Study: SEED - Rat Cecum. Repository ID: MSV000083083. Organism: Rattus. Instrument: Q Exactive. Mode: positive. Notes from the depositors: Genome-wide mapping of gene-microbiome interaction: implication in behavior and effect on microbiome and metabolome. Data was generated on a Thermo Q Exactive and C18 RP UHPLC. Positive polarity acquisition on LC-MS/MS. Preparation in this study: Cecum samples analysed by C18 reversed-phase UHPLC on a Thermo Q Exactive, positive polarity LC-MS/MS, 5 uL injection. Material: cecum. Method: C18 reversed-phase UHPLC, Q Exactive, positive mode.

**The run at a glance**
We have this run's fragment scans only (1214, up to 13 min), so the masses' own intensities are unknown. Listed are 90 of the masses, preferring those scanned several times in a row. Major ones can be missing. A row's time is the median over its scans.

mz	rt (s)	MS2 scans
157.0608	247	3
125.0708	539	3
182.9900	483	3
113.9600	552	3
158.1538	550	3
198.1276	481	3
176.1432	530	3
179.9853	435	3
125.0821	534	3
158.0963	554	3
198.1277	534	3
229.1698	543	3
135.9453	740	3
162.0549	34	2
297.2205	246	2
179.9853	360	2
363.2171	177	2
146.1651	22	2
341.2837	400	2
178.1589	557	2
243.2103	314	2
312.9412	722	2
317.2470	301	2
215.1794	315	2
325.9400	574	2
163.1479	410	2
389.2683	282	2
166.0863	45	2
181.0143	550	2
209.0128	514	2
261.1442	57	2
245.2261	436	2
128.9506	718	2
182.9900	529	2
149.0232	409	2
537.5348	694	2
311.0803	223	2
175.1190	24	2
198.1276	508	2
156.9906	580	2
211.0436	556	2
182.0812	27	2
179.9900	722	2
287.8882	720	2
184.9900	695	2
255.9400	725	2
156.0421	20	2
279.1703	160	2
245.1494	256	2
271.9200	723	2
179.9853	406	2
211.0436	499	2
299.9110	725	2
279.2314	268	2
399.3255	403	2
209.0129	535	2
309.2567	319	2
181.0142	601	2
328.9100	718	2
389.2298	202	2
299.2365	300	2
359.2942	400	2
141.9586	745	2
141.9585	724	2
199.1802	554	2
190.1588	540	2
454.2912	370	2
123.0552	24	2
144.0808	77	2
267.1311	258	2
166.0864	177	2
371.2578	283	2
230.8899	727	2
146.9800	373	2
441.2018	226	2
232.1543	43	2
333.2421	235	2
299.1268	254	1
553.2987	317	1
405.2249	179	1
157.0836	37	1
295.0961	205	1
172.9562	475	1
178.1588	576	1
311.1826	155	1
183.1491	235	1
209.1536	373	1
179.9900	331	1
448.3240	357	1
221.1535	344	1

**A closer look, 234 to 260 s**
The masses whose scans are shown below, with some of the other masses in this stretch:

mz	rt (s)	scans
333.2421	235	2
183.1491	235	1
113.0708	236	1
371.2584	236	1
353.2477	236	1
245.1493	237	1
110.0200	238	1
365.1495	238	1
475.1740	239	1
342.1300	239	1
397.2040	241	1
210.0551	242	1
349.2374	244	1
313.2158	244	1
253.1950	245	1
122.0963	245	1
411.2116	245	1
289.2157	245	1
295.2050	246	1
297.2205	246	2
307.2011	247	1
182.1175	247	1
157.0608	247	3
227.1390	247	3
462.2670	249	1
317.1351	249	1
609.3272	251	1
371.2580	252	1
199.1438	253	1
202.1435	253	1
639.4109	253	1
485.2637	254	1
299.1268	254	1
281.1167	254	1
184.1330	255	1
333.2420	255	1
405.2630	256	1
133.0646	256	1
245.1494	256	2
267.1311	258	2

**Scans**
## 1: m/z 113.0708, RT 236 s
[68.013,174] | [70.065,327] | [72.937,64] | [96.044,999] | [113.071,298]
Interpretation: Ion formula C5H9N2O+; adduct and structure open.
Peaks: m/z 68.013 C3H2NO+ loss of C2H7N; m/z 70.065 C4H8N+ loss of HNCO; m/z 96.044 C5H6NO+ loss of NH3; m/z 113.071 C5H9N2O+ precursor

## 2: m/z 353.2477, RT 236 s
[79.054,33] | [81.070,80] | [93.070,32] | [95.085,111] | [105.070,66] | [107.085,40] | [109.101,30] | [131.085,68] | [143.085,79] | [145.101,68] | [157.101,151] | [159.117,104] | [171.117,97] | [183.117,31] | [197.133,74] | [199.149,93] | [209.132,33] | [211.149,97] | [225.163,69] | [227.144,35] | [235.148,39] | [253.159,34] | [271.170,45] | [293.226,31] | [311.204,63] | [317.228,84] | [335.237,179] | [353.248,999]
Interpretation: Ion formula C24H33O2+; adduct and structure open. Likely class: Steroids and steroid derivatives.
Peaks: m/z 79.054 C6H7+; m/z 81.070 C6H9+; m/z 93.070 C7H9+; m/z 95.085 C7H11+; m/z 105.070 C8H9+; m/z 107.085 C8H11+; m/z 109.101 C8H13+; m/z 131.085 C10H11+; m/z 143.085 C11H11+; m/z 145.101 C11H13+; m/z 157.101 C12H13+; m/z 159.117 C12H15+; m/z 171.117 C13H15+; m/z 183.117 C14H15+; m/z 197.133 C15H17+; m/z 199.149 C15H19+; m/z 209.132 C16H17+; m/z 211.149 C16H19+; m/z 225.163 C17H21+; m/z 227.144 C16H19O+; m/z 235.148 C18H19+; m/z 253.159 C18H21O+; m/z 271.170 C18H23O2+ loss of C6H10; m/z 293.226 C22H29+ loss of C2H4O2; m/z 335.237 C24H31O+ loss of H2O; m/z 353.248 C24H33O2+ precursor

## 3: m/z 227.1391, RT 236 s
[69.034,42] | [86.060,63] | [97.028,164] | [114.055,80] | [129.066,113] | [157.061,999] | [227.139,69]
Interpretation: [M+H]+ of C11H18N2O3, probably pentobarbital, CCCC(C)C1(CC)C(=O)NC(=O)NC1=O. Likely class: Azolidines.
Structure candidates for C11H18N2O3 [M+H]+, most likely first: pentobarbital, CCCC(C)C1(CC)C(=O)NC(=O)NC1=O (0.74); none of these (0.26)
Peaks: m/z 69.034 C4H5O+; m/z 86.060 C4H8NO+; m/z 97.028 C5H5O2+; m/z 114.055 C5H8NO2+; m/z 129.066 C5H9N2O2+ loss of C6H10O; m/z 157.061 C6H9N2O3+ loss of C5H10; m/z 227.139 C11H19N2O3+ precursor

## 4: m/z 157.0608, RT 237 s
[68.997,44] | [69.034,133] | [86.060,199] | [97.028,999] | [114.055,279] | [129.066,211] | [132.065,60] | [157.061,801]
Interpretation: Ion formula C6H9N2O3+; adduct and structure open. Possibly formed in the source.
Peaks: m/z 68.997 C3HO2+ loss of C3H8N2O; m/z 69.034 C4H5O+ loss of C2H4N2O2; m/z 86.060 C4H8NO+ loss of C2HNO2; m/z 97.028 C5H5O2+ loss of CH4N2O; m/z 114.055 C5H8NO2+ loss of HNCO; m/z 129.066 C5H9N2O2+ loss of CO; m/z 157.061 C6H9N2O3+ precursor

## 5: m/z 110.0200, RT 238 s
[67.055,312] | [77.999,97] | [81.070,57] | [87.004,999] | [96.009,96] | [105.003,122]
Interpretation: Reads as inorganic or metal-containing ion. This scan alone may not settle the call.

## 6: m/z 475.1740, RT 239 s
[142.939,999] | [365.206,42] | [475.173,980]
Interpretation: Best ion formula, uncertain: C23H36ClO4S2+.
Peaks: m/z 142.939 C2H4ClOS2+; m/z 365.206 C22H34ClS+; m/z 475.173 C23H36ClO4S2+ precursor

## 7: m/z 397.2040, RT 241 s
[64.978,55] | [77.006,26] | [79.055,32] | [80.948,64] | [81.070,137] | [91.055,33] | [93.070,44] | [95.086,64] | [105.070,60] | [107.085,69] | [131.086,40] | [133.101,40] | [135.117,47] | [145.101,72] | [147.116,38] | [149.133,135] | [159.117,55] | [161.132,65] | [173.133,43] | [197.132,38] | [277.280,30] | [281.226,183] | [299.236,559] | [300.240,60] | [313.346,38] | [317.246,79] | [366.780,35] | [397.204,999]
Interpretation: Likely formula C21H32O5S ([M+H]+, ion C21H33O5S+). Likely class: Steroids and steroid derivatives.
Structure candidates for C21H32O5S [M+H]+, most likely first: CC(=O)C1=CCC2C3CCC4CC(OS(=O)(=O)O)CCC4(C)C3CCC12C (in silico) (0.09); CC(=O)C1CCC2C3CC=C4CCCC(OS(=O)(=O)O)C4(C)C3CCC12C (0.03); none of these (0.88)
Peaks: m/z 77.006 C2H5OS+; m/z 79.055 C6H7+; m/z 81.070 C6H9+; m/z 91.055 C7H7+; m/z 93.070 C7H9+; m/z 95.086 C7H11+; m/z 105.070 C8H9+; m/z 107.085 C8H11+; m/z 131.086 C10H11+; m/z 133.101 C10H13+; m/z 135.117 C10H15+; m/z 145.101 C11H13+; m/z 147.116 C11H15+; m/z 149.133 C11H17+; m/z 159.117 C12H15+; m/z 161.132 C12H17+; m/z 173.133 C13H17+; m/z 197.132 C15H17+; m/z 299.236 C21H31O+ loss of H2O4S; m/z 317.246 C21H33O2+ loss of SO3; m/z 397.204 C21H33O5S+ precursor

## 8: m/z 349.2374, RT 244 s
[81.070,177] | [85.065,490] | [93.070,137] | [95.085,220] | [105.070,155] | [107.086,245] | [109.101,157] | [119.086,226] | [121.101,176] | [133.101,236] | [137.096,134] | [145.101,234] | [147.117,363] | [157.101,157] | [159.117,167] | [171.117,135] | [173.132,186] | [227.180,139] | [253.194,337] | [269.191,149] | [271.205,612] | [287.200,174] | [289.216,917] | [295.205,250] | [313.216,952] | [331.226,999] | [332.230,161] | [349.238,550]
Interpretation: Likely formula C21H32O4 ([M+H]+, ion C21H33O4+).
Structure candidates for C21H32O4 [M+H]+, most likely first: CC(=O)C1(O)CCC2C3CCC4CC(O)CCC4(C)C3C(=O)CC21C (0.35); CC(=O)C1CCC2C3CCC4CC(O)C(O)CC4(C)C3C(=O)CC12C (0.09); Alfadolone, CC12CC(=O)C3C(CCC4CC(O)CCC43C)C1CCC2C(=O)CO (0.08); CC(=O)C1CCC2C3CCC4CC(=O)C(O)(O)CC4(C)C3CCC12C (0.04); CC(=O)C1CCC2C3CCC4CC5(O)CCC4(C)C3(O5)C(O)CC12C (0.03); none of these (0.41)
Peaks: m/z 81.070 C6H9+; m/z 85.065 C5H9O+; m/z 93.070 C7H9+; m/z 95.085 C7H11+; m/z 105.070 C8H9+; m/z 107.086 C8H11+; m/z 109.101 C8H13+; m/z 119.086 C9H11+; m/z 121.101 C9H13+; m/z 133.101 C10H13+; m/z 137.096 C9H13O+; m/z 145.101 C11H13+; m/z 147.117 C11H15+; m/z 157.101 C12H13+; m/z 159.117 C12H15+; m/z 171.117 C13H15+; m/z 173.132 C13H17+; m/z 253.194 C19H25+; m/z 269.191 C19H25O+; m/z 271.205 C19H27O+ loss of C2H6O3; m/z 287.200 C19H27O2+ loss of C2H6O2; m/z 289.216 C19H29O2+ loss of C2H4O2; m/z 295.205 C21H27O+ loss of 3 H2O; m/z 313.216 C21H29O2+ loss of 2 H2O; m/z 331.226 C21H31O3+ loss of H2O; m/z 349.238 C21H33O4+ precursor

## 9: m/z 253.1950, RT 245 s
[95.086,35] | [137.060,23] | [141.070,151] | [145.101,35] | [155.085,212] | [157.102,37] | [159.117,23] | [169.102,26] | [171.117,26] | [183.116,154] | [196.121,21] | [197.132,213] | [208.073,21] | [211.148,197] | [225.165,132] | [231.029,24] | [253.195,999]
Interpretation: Ion formula C19H25+; adduct and structure open.
Peaks: m/z 95.086 C7H11+; m/z 141.070 C11H9+; m/z 145.101 C11H13+; m/z 155.085 C12H11+ loss of C7H14; m/z 157.102 C12H13+ loss of C7H12; m/z 159.117 C12H15+ loss of C7H10; m/z 171.117 C13H15+ loss of C6H10; m/z 183.116 C14H15+ loss of C5H10; m/z 197.132 C15H17+ loss of C4H8; m/z 211.148 C16H19+ loss of C3H6; m/z 225.165 C17H21+ loss of C2H4; m/z 253.195 C19H25+ precursor

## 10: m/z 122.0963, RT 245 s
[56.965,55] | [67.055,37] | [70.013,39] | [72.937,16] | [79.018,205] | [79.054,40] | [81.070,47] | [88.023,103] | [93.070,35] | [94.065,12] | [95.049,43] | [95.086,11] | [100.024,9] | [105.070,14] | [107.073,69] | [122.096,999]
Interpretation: Likely formula C8H11N ([M+H]+, ion C8H12N+).

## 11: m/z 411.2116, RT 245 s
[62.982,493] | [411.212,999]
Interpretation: Best ion formula, uncertain: C24H31N2O2S+. This scan alone may not settle the call.

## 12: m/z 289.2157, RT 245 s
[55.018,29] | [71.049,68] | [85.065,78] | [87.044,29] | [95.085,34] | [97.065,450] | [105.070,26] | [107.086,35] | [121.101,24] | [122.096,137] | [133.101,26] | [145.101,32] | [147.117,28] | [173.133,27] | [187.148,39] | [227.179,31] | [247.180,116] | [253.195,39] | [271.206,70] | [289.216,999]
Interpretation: Likely formula C19H28O2 ([M+H]+, ion C19H29O2+).
Structure candidates for C19H28O2 [M+H]+, most likely first: CC(=O)C1(C)CCC2C(CCC3=CC(=O)CCC32C)C1C (0.09); CC12CCC3C(CCC4CCC(=O)CC43C)C1CCC2=O (0.05); 17beta-hydroxy-5-androsten-3-one, CC12CCC(=O)CC1=CCC1C2CCC2(C)C(O)CCC12 (0.04); none of these (0.82)
Peaks: m/z 55.018 C3H3O+; m/z 71.049 C4H7O+; m/z 85.065 C5H9O+; m/z 87.044 C4H7O2+; m/z 95.085 C7H11+; m/z 97.065 C6H9O+; m/z 105.070 C8H9+; m/z 107.086 C8H11+; m/z 121.101 C9H13+; m/z 133.101 C10H13+; m/z 145.101 C11H13+; m/z 147.117 C11H15+; m/z 173.133 C13H17+; m/z 187.148 C14H19+; m/z 227.179 C17H23+ loss of C2H6O2; m/z 253.195 C19H25+ loss of 2 H2O; m/z 271.206 C19H27O+ loss of H2O; m/z 289.216 C19H29O2+ precursor

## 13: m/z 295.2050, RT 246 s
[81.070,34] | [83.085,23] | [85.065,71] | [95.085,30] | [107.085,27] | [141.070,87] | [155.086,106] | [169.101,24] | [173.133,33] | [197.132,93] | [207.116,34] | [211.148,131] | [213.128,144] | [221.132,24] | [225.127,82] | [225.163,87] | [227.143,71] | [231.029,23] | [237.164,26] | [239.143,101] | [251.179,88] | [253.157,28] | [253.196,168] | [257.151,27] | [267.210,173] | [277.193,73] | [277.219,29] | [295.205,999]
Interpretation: Ion formula C21H27O+; adduct and structure open.
Peaks: m/z 81.070 C6H9+; m/z 83.085 C6H11+; m/z 85.065 C5H9O+; m/z 95.085 C7H11+; m/z 107.085 C8H11+; m/z 141.070 C11H9+; m/z 155.086 C12H11+; m/z 169.101 C13H13+; m/z 173.133 C13H17+; m/z 197.132 C15H17+ loss of C6H10O; m/z 207.116 C16H15+ loss of C5H12O; m/z 211.148 C16H19+ loss of C5H8O; m/z 213.128 C15H17O+ loss of C6H10; m/z 221.132 C17H17+ loss of C4H10O; m/z 225.127 C16H17O+ loss of C5H10; m/z 225.163 C17H21+ loss of C4H6O; m/z 227.143 C16H19O+ loss of C5H8; m/z 237.164 C18H21+ loss of C3H6O; m/z 239.143 C17H19O+ loss of C4H8; m/z 251.179 C19H23+ loss of C2H4O; m/z 253.196 C19H25+ loss of C2H2O; m/z 267.210 C20H27+ loss of CO; m/z 295.205 C21H27O+ precursor

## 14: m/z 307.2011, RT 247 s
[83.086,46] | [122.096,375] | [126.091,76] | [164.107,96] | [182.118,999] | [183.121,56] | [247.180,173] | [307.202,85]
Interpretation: Best ion formula, uncertain: C17H27N2O3+.
Peaks: m/z 83.086 C6H11+; m/z 122.096 C8H12N+; m/z 126.091 C7H12NO+; m/z 164.107 C10H14NO+; m/z 182.118 C10H16NO2+; m/z 247.180 C15H23N2O+ loss of C2H4O2; m/z 307.202 C17H27N2O3+ precursor

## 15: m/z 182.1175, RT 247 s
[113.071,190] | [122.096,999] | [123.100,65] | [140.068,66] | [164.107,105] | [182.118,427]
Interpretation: Likely formula C10H15NO2 ([M+H]+, ion C10H16NO2+).
Peaks: m/z 122.096 C8H12N+ loss of C2H4O2; m/z 164.107 C10H14NO+ loss of H2O; m/z 182.118 C10H16NO2+ precursor

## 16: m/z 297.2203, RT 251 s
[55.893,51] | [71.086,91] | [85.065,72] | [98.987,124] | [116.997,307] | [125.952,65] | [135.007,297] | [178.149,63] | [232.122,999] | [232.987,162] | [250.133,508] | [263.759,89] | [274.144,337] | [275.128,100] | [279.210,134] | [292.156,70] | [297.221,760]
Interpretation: Ion formula C21H29O+; adduct and structure open. This scan alone may not settle the call. Some main peaks are unassigned, so the spectrum may be mixed.

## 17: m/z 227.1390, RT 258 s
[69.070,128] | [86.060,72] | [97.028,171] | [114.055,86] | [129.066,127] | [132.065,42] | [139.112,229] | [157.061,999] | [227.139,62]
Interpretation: [M+H]+ of C11H18N2O3, probably pentobarbital, CCCC(C)C1(CC)C(=O)NC(=O)NC1=O.
Structure candidates for C11H18N2O3 [M+H]+, most likely first: pentobarbital, CCCC(C)C1(CC)C(=O)NC(=O)NC1=O (0.83); 5-ethyl-5-pentan-3-yl-1,3-diazinane-2,4,6-trione, CCC(CC)C1(CC)C(=O)NC(=O)NC1=O (0.04); Amobarbital, CCC1(CCC(C)C)C(=O)N=C(O)NC1=O (0.03); none of these (0.10)
Peaks: m/z 69.070 C5H9+; m/z 86.060 C4H8NO+; m/z 97.028 C5H5O2+; m/z 114.055 C5H8NO2+; m/z 129.066 C5H9N2O2+ loss of C6H10O; m/z 132.065 C5H10NO3+ loss of C6H9N; m/z 139.112 C9H15O+ loss of C2H4N2O2; m/z 157.061 C6H9N2O3+ loss of C5H10; m/z 227.139 C11H19N2O3+ precursor

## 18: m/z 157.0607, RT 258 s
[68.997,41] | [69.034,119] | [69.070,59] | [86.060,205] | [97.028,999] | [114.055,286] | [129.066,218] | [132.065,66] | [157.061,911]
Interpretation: Ion formula C6H9N2O3+; adduct and structure open. Possibly formed in the source.
Peaks: m/z 68.997 C3HO2+ loss of C3H8N2O; m/z 69.034 C4H5O+ loss of C2H4N2O2; m/z 69.070 C5H9+ loss of CN2O3; m/z 86.060 C4H8NO+ loss of C2HNO2; m/z 97.028 C5H5O2+ loss of CH4N2O; m/z 114.055 C5H8NO2+ loss of HNCO; m/z 129.066 C5H9N2O2+ loss of CO; m/z 157.061 C6H9N2O3+ precursor

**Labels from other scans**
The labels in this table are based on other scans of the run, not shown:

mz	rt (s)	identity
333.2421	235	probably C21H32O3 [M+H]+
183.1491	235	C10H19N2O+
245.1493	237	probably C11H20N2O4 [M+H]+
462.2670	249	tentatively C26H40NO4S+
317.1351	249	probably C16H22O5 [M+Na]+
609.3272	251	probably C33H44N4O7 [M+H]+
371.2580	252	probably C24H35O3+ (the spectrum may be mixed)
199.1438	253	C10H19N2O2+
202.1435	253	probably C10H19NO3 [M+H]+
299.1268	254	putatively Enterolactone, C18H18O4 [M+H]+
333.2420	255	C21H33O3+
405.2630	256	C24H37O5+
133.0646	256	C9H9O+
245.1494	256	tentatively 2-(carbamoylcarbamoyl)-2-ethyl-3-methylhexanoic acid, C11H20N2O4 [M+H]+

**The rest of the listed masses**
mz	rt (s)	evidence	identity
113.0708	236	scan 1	C5H9N2O+
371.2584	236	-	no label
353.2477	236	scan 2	C24H33O2+
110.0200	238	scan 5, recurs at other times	probably an inorganic or metal-containing ion (perhaps background, or a peak's tail)
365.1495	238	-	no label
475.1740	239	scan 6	tentatively C23H36ClO4S2+
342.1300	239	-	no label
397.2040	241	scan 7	probably C21H32O5S [M+H]+
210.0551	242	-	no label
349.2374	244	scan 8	probably C21H32O4 [M+H]+
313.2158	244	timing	probably [M+H-2H2O]+ of the molecule that gives 349.2374 (C21H32O4)
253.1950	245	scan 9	C19H25+
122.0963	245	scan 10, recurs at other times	probably C8H11N [M+H]+ (perhaps background, or a peak's tail)
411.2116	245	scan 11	tentatively C24H31N2O2S+
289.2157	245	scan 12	probably C19H28O2 [M+H]+
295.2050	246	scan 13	C21H27O+
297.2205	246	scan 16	probably C21H29O+ (the spectrum may be mixed)
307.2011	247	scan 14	tentatively C17H27N2O3+
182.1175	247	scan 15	probably C10H15NO2 [M+H]+
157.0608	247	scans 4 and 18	C6H9N2O3+
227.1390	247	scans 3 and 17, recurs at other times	likely pentobarbital, C11H18N2O3 [M+H]+ (perhaps background, or a peak's tail)
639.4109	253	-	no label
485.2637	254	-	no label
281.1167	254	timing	probably [M+H-H2O]+ of the molecule that gives 299.1268 (putatively Enterolactone)
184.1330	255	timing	probably [M+H-H2O]+ of the molecule that gives 202.1435 (C10H19NO3)
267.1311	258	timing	probably [M+Na]+ of the molecule that gives 245.1494 (C11H20N2O4)

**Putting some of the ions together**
- At 244 s, 2 masses probably come from one molecule, C21H32O4: 349.2374 [M+H]+ and 313.2158 [M+H-2H2O]+.
- At 253 s, 2 masses probably come from one molecule, C10H19NO3: 202.1435 [M+H]+ and 184.1330 [M+H-H2O]+.
- At 254 s, 2 masses probably come from one molecule, putatively Enterolactone (C18H18O4): 299.1268 [M+H]+ and 281.1167 [M+H-H2O]+.
- At 256 s, 2 masses probably come from one molecule, tentatively 2-(carbamoylcarbamoyl)-2-ethyl-3-methylhexanoic acid (C11H20N2O4): 245.1494 [M+H]+ and 267.1311 [M+Na]+.